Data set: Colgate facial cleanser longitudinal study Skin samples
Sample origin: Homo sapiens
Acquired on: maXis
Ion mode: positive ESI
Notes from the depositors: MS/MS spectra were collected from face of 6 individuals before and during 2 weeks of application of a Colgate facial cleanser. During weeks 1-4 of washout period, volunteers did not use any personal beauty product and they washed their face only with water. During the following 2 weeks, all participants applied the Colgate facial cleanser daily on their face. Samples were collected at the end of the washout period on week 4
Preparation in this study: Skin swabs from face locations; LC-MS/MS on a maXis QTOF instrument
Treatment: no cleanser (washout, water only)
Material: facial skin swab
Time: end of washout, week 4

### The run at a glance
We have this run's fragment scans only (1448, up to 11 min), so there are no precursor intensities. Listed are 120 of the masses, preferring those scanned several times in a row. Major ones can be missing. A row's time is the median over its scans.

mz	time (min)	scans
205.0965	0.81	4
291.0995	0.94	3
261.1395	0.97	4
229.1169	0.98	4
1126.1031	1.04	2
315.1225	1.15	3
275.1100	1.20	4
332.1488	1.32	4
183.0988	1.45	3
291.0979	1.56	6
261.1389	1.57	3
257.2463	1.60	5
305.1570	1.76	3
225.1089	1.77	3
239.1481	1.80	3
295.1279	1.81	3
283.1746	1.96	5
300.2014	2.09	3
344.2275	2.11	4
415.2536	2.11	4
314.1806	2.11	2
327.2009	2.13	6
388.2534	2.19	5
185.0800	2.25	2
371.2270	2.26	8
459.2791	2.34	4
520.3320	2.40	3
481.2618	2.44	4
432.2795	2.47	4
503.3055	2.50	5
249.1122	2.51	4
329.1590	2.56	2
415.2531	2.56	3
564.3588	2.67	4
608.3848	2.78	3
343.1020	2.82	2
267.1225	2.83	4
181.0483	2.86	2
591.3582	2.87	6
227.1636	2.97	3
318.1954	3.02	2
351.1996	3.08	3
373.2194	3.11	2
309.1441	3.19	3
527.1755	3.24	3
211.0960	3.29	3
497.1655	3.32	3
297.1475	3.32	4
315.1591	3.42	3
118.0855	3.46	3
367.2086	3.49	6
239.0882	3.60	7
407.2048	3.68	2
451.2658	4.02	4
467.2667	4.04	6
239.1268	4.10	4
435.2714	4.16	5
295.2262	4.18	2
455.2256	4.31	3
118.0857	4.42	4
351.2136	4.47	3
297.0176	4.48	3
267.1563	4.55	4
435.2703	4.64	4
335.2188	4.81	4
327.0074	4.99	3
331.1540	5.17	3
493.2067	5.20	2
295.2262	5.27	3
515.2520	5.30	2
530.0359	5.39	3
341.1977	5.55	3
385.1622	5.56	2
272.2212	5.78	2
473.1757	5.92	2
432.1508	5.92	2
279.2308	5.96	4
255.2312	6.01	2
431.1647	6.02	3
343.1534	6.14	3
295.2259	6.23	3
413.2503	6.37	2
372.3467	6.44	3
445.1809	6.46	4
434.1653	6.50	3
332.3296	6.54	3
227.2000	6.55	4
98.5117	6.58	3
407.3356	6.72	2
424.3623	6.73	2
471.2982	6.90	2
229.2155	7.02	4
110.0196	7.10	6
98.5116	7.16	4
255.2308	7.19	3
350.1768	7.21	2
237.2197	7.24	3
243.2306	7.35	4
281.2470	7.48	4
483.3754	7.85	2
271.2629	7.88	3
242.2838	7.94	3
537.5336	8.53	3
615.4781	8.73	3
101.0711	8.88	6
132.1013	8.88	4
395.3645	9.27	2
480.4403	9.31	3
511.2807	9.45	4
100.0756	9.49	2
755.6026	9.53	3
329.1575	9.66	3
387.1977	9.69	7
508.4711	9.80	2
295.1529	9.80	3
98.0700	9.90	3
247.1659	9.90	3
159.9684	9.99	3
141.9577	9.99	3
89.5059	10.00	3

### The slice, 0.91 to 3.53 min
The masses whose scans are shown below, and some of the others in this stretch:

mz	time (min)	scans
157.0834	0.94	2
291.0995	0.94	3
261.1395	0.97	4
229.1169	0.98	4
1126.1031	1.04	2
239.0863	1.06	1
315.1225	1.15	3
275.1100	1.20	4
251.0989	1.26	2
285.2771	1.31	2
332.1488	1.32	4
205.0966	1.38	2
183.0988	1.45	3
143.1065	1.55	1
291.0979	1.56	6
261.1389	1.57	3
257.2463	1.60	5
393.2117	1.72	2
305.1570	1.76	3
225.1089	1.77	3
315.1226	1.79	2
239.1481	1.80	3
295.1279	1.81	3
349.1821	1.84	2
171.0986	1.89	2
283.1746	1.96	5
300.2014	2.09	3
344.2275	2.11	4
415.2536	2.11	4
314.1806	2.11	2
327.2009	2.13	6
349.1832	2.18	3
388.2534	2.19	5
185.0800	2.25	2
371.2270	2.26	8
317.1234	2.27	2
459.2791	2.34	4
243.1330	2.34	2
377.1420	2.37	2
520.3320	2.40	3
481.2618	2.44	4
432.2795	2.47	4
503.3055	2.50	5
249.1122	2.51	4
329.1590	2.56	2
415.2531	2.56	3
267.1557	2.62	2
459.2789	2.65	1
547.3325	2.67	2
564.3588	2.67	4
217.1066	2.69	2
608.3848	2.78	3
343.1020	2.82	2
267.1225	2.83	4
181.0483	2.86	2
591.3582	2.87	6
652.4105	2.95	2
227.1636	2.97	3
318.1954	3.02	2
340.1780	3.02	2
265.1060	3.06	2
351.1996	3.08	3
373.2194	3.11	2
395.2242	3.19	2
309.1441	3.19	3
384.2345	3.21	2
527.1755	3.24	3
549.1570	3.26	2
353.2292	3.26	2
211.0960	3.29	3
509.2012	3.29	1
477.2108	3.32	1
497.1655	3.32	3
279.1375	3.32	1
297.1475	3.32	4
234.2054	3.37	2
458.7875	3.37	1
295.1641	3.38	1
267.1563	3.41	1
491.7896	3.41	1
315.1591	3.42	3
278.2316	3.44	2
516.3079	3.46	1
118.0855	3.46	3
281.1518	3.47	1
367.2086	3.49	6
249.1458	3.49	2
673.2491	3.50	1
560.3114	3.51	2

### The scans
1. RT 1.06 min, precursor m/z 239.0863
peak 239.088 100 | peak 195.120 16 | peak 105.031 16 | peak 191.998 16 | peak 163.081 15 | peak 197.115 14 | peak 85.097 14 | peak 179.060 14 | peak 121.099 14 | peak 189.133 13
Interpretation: Tentative composition C6H12N6NaO3+. This ion alone may not settle the call.

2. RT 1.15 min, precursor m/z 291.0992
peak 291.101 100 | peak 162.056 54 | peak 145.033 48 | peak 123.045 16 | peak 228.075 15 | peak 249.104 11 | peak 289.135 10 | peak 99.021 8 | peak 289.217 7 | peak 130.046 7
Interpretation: Mass differences fit C5H7NO3 to 162.056. Tentative composition C11H19N2O5S+. Confidence 0.60. Likely class: Carboxylic acids and derivatives.

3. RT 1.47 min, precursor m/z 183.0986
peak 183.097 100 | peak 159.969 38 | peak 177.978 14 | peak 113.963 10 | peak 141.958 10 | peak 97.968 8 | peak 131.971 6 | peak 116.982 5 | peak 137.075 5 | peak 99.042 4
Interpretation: Reads as inorganic or metal-containing ion. Confidence 0.80.

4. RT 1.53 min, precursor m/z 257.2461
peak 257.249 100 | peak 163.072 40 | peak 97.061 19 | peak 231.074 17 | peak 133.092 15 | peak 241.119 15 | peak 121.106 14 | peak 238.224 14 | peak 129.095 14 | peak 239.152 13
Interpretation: Tentative composition C16H33O2+. A better scan would help confirm this. Much of the strong signal is not assigned to this ion.

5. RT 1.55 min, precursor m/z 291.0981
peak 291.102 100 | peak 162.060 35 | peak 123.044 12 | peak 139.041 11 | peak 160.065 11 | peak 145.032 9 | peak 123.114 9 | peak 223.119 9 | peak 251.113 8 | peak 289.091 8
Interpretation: Tentative composition C11H19N2O5S+. A better scan would help confirm this.

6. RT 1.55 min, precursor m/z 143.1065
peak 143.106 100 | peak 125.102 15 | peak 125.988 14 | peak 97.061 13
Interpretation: Likely formula C8H14O2 ([M+H]+, ion C8H15O2+).

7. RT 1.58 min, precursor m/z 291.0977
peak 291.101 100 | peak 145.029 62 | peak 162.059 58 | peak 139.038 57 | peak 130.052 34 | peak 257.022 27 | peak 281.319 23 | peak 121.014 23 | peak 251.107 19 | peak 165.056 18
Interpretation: [M+H]+ of C11H18N2O5S; a weak lead is Glutamyl-S-allylcysteine, C=CCSCC(NC(=O)CCC(N)C(=O)O)C(=O)O or something close to it. A better scan would help confirm this. Confidence 0.65.
Ranked candidates for C11H18N2O5S [M+H]+: 28% Glutamyl-S-allylcysteine, C=CCSCC(NC(=O)CCC(N)C(=O)O)C(=O)O | 23% CC=CSCC(NC(=O)CCC(N)C(=O)O)C(=O)O | 49% other

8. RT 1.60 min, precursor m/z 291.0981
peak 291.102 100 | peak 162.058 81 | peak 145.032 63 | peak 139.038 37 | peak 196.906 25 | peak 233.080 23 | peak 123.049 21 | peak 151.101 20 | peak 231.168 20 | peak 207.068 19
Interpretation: [M+H]+ of C11H18N2O5S; a weak lead is Glutamyl-S-allylcysteine, C=CCSCC(NC(=O)CCC(N)C(=O)O)C(=O)O or something close to it. A better scan would help confirm this. Confidence 0.55.
Ranked candidates for C11H18N2O5S [M+H]+: 31% Glutamyl-S-allylcysteine, C=CCSCC(NC(=O)CCC(N)C(=O)O)C(=O)O | 22% CC=CSCC(NC(=O)CCC(N)C(=O)O)C(=O)O | 3% NC(CCC(=O)NC1(C(=O)O)CCSCC1)C(=O)O (in silico) | 44% other

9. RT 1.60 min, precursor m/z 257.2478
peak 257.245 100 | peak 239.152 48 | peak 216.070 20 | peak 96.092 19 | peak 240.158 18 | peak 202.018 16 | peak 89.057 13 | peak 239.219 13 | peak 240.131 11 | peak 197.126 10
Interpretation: Tentative composition C16H33O2+. A better scan would help confirm this.

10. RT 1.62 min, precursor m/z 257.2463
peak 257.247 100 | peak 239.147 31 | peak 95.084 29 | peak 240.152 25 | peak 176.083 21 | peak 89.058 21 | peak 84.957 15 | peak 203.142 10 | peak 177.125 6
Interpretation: Likely formula C16H32O2 ([M+H]+, ion C16H33O2+).

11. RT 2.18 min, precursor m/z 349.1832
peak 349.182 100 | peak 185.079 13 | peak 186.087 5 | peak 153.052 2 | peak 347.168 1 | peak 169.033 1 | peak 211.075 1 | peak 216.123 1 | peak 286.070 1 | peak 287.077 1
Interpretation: Tentatively heptaethylene glycol, OCCOCCOCCOCCOCCOCCOCCO (C14H30O8, [M+Na]+). This ion alone may not settle the call. Confidence 0.51.

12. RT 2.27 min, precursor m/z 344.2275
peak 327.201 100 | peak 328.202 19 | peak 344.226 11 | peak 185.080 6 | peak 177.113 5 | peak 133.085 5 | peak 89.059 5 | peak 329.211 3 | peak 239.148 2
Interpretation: Elutes with scan 11, and together they fit one molecule, C14H30O8, as [M+Na]+ there and [M+NH4]+ here. C14H30O8, seen as [M+NH4]+; assigned to heptaethylene glycol, OCCOCCOCCOCCOCCOCCOCCO. Confidence 0.96.
Ranked candidates for C14H30O8 [M+NH4]+: 96% heptaethylene glycol, OCCOCCOCCOCCOCCOCCOCCO | 4% other

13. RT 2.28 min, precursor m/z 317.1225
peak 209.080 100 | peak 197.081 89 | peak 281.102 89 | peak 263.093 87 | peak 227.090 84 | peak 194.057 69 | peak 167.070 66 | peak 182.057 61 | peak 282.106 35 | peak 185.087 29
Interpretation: Likely formula C14H20O8 ([M+H]+, ion C14H21O8+). Confidence 0.94.

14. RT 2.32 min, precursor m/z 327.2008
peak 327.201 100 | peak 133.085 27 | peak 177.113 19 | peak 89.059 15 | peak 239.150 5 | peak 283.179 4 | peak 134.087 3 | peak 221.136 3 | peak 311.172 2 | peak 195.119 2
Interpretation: Appears at about the same time as scan 12, and together they fit one molecule, C14H30O8, as [M+NH4]+ there and [M+H]+ here. So this ion is probably C14H31O8+.

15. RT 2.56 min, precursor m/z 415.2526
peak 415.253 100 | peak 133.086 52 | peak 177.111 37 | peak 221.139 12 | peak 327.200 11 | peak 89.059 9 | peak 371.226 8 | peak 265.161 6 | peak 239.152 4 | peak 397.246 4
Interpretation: [M+H]+ of C18H38O10. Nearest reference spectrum Nonaethylene glycol, OCCOCCOCCOCCOCCOCCOCCOCCOCCO; the fit is partial, so an isomer is as likely.

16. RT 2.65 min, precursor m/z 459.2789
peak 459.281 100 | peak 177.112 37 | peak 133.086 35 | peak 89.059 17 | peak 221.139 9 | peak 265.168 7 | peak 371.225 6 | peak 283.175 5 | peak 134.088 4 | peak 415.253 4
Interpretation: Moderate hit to decaethylene glycol, OCCOCCOCCOCCOCCOCCOCCOCCOCCOCCO; C20H42O11 as [M+H]+. The formula is firmer than the structure.

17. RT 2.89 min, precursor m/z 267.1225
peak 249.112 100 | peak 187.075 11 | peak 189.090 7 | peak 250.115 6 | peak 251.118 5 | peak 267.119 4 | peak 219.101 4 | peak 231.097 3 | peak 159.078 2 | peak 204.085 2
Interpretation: Likely formula C14H18O5 ([M+H]+, ion C14H19O5+). Confidence 0.95.

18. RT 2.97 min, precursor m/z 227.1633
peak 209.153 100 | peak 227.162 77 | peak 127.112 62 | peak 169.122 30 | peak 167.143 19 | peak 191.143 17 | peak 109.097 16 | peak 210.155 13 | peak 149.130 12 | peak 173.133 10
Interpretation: Likely formula C13H22O3 ([M+H]+, ion C13H23O3+). Confidence 0.95.
Ranked candidates for C13H22O3 [M+H]+: 24% 6,6-dimethyl-2,5,10-undecanetrione, CC(=O)CCCC(C)(C)C(=O)CCC(C)=O | 76% other

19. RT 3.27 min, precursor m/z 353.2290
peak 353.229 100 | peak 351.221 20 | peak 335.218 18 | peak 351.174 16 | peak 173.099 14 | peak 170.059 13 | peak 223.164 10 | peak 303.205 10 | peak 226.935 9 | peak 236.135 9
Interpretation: Mass differences fit H2O to 335.218. Tentative composition C20H33O5+. A better scan would help confirm this.

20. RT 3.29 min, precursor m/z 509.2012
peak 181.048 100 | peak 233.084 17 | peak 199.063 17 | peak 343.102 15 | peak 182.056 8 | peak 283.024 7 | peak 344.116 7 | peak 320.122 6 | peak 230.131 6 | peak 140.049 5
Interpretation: Tentative composition C25H33O11+. A better scan would help confirm this. Much of the strong signal is not assigned to this ion.

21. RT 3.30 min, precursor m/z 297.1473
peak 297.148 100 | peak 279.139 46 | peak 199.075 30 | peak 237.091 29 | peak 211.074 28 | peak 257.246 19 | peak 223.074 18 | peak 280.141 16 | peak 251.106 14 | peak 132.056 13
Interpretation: Mass differences fit C2H6O to 251.106. Composition C19H21O3+; not identified further.

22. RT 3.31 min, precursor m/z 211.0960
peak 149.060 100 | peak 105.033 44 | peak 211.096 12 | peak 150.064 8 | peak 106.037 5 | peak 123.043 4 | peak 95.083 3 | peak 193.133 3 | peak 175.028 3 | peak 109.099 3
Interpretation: [M+H]+ of C11H14O4, probably 2-(2-Hydroxyethoxy)ethyl benzoate, O=C(OCCOCCO)c1ccccc1. Confidence 0.75.
Ranked candidates for C11H14O4 [M+H]+: 75% 2-(2-Hydroxyethoxy)ethyl benzoate, O=C(OCCOCCO)c1ccccc1 | 25% other

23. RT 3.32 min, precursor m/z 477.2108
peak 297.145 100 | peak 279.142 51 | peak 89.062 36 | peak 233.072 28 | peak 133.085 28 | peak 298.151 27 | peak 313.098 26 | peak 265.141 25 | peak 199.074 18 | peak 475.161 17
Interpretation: Tentative composition C25H33O9+. A better scan would help confirm this. Much of the strong signal is not assigned to this ion.

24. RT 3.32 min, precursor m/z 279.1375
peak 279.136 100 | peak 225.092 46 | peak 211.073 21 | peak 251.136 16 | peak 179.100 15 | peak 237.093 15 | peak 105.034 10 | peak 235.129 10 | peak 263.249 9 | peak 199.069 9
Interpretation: Likely formula C19H18O2 ([M+H]+, ion C19H19O2+).

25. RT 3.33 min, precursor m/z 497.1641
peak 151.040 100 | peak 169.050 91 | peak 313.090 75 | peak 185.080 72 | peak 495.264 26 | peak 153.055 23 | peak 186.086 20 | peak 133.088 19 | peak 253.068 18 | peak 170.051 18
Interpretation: Likely formula C23H28O12 ([M+H]+, ion C23H29O12+). Confidence 0.75.
Ranked candidates for C23H28O12 [M+H]+: 14% COc1cc(C(=O)OCC2OC(Oc3cc(OC)c(OC)c(OC)c3)C(O)C(O)C2O)ccc1O | 86% other

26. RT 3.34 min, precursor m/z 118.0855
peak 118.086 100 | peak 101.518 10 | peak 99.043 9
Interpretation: Tentative composition C5H12NO2+. A better scan would help confirm this.

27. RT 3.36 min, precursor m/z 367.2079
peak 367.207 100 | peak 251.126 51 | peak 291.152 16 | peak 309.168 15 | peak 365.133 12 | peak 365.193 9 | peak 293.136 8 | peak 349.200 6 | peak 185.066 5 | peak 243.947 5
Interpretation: Tentative composition C18H32NaO6+. A better scan would help confirm this. Confidence 0.82.

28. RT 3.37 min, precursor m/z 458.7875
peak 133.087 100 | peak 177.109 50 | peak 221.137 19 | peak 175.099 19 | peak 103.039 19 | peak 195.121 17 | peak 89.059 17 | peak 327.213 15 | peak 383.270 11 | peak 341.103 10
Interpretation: Small ions: 103.039 C4H7O3+, 89.059 C4H9O2+. Possible markers: 89.059 (polyethylene glycol unit). No formula scored well. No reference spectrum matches.

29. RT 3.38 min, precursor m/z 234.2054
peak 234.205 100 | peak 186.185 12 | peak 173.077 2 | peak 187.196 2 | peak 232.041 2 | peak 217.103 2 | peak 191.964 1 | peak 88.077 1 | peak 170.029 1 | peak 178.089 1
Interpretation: Tentative composition C12H28NO3+. Confidence 0.63.

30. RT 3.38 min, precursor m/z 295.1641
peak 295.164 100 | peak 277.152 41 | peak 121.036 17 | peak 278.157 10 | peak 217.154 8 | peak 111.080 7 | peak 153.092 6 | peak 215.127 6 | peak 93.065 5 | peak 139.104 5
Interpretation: Mass differences fit H2O to 277.152. Likely formula C15H22N2O4 ([M+H]+, ion C15H23N2O4+). A better scan would help confirm this. Confidence 0.78.

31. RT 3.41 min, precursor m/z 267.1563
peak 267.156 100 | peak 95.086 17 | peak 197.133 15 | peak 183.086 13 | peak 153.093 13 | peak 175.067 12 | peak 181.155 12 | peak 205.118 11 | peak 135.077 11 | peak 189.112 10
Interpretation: Mass differences fit C3H2O3 to 181.155. Tentative composition C13H24NaO4+.

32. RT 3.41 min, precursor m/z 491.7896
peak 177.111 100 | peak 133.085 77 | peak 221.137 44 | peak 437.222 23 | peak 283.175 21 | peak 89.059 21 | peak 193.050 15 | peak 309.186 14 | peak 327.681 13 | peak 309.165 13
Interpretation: Small ions: 89.059 C4H9O2+. Possible markers: 89.059 (polyethylene glycol unit). No formula scored well. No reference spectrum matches.

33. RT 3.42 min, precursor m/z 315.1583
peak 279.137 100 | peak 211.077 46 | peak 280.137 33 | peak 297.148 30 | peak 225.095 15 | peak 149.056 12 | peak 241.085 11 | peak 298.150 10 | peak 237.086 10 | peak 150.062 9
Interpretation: Mass differences fit H2O to 297.148, 2 H2O to 279.137. Likely formula C19H22O4 ([M+H]+, ion C19H23O4+). A better scan would help confirm this. Confidence 0.70.

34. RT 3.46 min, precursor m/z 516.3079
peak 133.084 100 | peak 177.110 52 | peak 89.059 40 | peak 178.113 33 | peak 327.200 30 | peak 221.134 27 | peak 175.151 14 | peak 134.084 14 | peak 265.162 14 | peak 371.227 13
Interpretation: Small ions: 89.059 C4H9O2+. Possible markers: 89.059 (polyethylene glycol unit). No formula scored well. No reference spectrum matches.

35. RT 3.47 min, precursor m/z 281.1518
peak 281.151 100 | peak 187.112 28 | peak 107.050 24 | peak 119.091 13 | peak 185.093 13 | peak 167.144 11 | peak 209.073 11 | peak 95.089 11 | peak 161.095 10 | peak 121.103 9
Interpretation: Tentative composition C19H21O2+. A better scan would help confirm this.

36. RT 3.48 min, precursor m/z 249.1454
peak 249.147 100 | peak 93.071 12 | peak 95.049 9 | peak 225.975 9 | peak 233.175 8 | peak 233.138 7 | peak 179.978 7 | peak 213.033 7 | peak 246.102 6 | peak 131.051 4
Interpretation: Tentative composition C13H22NaO3+. A better scan would help confirm this.

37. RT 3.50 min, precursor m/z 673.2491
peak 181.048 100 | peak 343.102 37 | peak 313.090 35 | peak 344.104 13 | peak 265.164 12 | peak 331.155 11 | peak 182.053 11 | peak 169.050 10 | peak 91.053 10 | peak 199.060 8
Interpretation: Likely formula C34H40O14 ([M+H]+, ion C34H41O14+). A better scan would help confirm this. Confidence 0.82.

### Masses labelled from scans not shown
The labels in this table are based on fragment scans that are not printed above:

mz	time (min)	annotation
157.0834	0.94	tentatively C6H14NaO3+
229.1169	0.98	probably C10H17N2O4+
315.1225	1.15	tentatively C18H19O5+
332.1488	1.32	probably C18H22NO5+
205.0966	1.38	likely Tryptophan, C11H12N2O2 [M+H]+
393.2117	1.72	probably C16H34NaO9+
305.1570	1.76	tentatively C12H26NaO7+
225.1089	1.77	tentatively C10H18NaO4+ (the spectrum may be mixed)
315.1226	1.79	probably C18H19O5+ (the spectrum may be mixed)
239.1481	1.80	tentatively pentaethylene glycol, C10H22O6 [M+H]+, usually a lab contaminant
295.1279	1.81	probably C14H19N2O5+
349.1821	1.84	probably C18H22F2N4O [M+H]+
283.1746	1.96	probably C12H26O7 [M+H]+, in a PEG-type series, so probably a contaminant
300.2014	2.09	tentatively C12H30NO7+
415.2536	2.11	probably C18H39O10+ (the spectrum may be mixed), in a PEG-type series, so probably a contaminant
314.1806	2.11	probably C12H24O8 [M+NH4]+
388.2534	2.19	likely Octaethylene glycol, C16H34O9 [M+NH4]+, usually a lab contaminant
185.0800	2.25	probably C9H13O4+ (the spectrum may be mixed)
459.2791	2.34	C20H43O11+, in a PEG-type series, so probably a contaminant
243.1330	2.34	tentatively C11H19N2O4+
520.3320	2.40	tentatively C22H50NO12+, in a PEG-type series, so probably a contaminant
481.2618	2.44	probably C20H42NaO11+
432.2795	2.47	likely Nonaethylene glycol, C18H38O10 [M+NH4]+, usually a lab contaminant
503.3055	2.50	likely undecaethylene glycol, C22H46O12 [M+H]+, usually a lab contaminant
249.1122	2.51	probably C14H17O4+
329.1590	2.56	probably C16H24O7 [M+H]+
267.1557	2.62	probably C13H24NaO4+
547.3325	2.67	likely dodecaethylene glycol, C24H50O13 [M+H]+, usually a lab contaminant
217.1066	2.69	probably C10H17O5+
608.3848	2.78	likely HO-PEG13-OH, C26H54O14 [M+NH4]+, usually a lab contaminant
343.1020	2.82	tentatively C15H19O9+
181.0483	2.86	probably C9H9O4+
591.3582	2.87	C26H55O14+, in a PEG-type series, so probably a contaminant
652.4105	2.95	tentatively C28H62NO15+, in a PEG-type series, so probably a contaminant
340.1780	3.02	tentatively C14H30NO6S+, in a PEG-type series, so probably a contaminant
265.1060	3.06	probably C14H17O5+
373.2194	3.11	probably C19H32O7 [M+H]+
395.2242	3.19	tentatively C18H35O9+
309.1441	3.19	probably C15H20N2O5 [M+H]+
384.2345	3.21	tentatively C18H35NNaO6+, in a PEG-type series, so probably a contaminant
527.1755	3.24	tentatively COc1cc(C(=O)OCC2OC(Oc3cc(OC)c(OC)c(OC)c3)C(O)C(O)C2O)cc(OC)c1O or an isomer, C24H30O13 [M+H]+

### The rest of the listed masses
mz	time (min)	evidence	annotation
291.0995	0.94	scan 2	tentatively C11H19N2O5S+
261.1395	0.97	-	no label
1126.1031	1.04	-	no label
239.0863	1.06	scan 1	tentatively C6H12N6NaO3+
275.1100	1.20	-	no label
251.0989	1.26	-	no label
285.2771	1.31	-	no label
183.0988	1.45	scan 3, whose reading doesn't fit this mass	no label
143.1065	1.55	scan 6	probably C8H14O2 [M+H]+
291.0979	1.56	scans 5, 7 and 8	tentatively Glutamyl-S-allylcysteine or an isomer, C11H18N2O5S [M+H]+
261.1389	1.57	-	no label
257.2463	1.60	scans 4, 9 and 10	probably C16H32O2 [M+H]+
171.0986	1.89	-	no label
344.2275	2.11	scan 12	heptaethylene glycol, C14H30O8 [M+NH4]+, usually a lab contaminant
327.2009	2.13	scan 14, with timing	probably [M+H]+ of the molecule that gives 344.2275 (heptaethylene glycol), usually a lab contaminant
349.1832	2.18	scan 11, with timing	probably [M+Na]+ of the molecule that gives 344.2275 (heptaethylene glycol), usually a lab contaminant
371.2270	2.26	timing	probably [M+H]+ of the molecule that gives 388.2534 (likely Octaethylene glycol), usually a lab contaminant
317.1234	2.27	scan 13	probably C14H20O8 [M+H]+
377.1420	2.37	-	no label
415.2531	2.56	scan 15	tentatively Nonaethylene glycol or an isomer, C18H38O10 [M+H]+, usually a lab contaminant
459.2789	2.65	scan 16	tentatively decaethylene glycol or an isomer, C20H42O11 [M+H]+, usually a lab contaminant
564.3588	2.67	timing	probably [M+NH4]+ of the molecule that gives 547.3325 (likely dodecaethylene glycol), usually a lab contaminant
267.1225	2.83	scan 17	probably C14H18O5 [M+H]+
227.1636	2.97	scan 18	probably C13H22O3 [M+H]+
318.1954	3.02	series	likely an ethoxylated polymer, one of a series with steps of C2H4O
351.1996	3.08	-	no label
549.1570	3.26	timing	probably [M+Na]+ of the molecule that gives 527.1755 (C24H30O13)
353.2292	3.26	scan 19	tentatively C20H33O5+
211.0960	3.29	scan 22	likely 2-(2-Hydroxyethoxy)ethyl benzoate, C11H14O4 [M+H]+, usually a lab contaminant
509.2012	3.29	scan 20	tentatively C25H33O11+ (the spectrum may be mixed)
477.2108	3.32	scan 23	tentatively C25H33O9+ (the spectrum may be mixed)
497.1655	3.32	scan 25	probably C23H28O12 [M+H]+
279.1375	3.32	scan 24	probably C19H18O2 [M+H]+
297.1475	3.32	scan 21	probably C19H21O3+
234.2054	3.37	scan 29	tentatively C12H28NO3+
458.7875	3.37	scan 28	no label
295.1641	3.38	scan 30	probably C15H22N2O4 [M+H]+
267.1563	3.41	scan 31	tentatively C13H24NaO4+
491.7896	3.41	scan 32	no label
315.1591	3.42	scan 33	probably C19H22O4 [M+H]+
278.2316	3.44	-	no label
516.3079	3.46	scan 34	no label
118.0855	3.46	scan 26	tentatively C5H12NO2+
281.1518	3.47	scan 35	tentatively C19H21O2+
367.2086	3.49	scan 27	tentatively C18H32NaO6+
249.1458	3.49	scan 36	tentatively C13H22NaO3+
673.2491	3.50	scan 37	probably C34H40O14 [M+H]+
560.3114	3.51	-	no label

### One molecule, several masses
- At 2.11 min, 3 masses probably come from one molecule, heptaethylene glycol (C14H30O8), usually a lab contaminant: 344.2275 [M+NH4]+, 327.2009 [M+H]+ and 349.1832 [M+Na]+.
- At 2.19 min, 2 masses probably come from one molecule, likely Octaethylene glycol (C16H34O9), usually a lab contaminant: 388.2534 [M+NH4]+ and 371.2270 [M+H]+.
- At 2.67 min, 2 masses probably come from one molecule, likely dodecaethylene glycol (C24H50O13), usually a lab contaminant: 547.3325 [M+H]+ and 564.3588 [M+NH4]+.
- At 3.24 min, 2 masses probably come from one molecule, tentatively COc1cc(C(=O)OCC2OC(Oc3cc(OC)c(OC)c(OC)c3)C(O)C(O)C2O)cc(OC)c1O or an isomer (C24H30O13): 527.1755 [M+H]+ and 549.1570 [M+Na]+.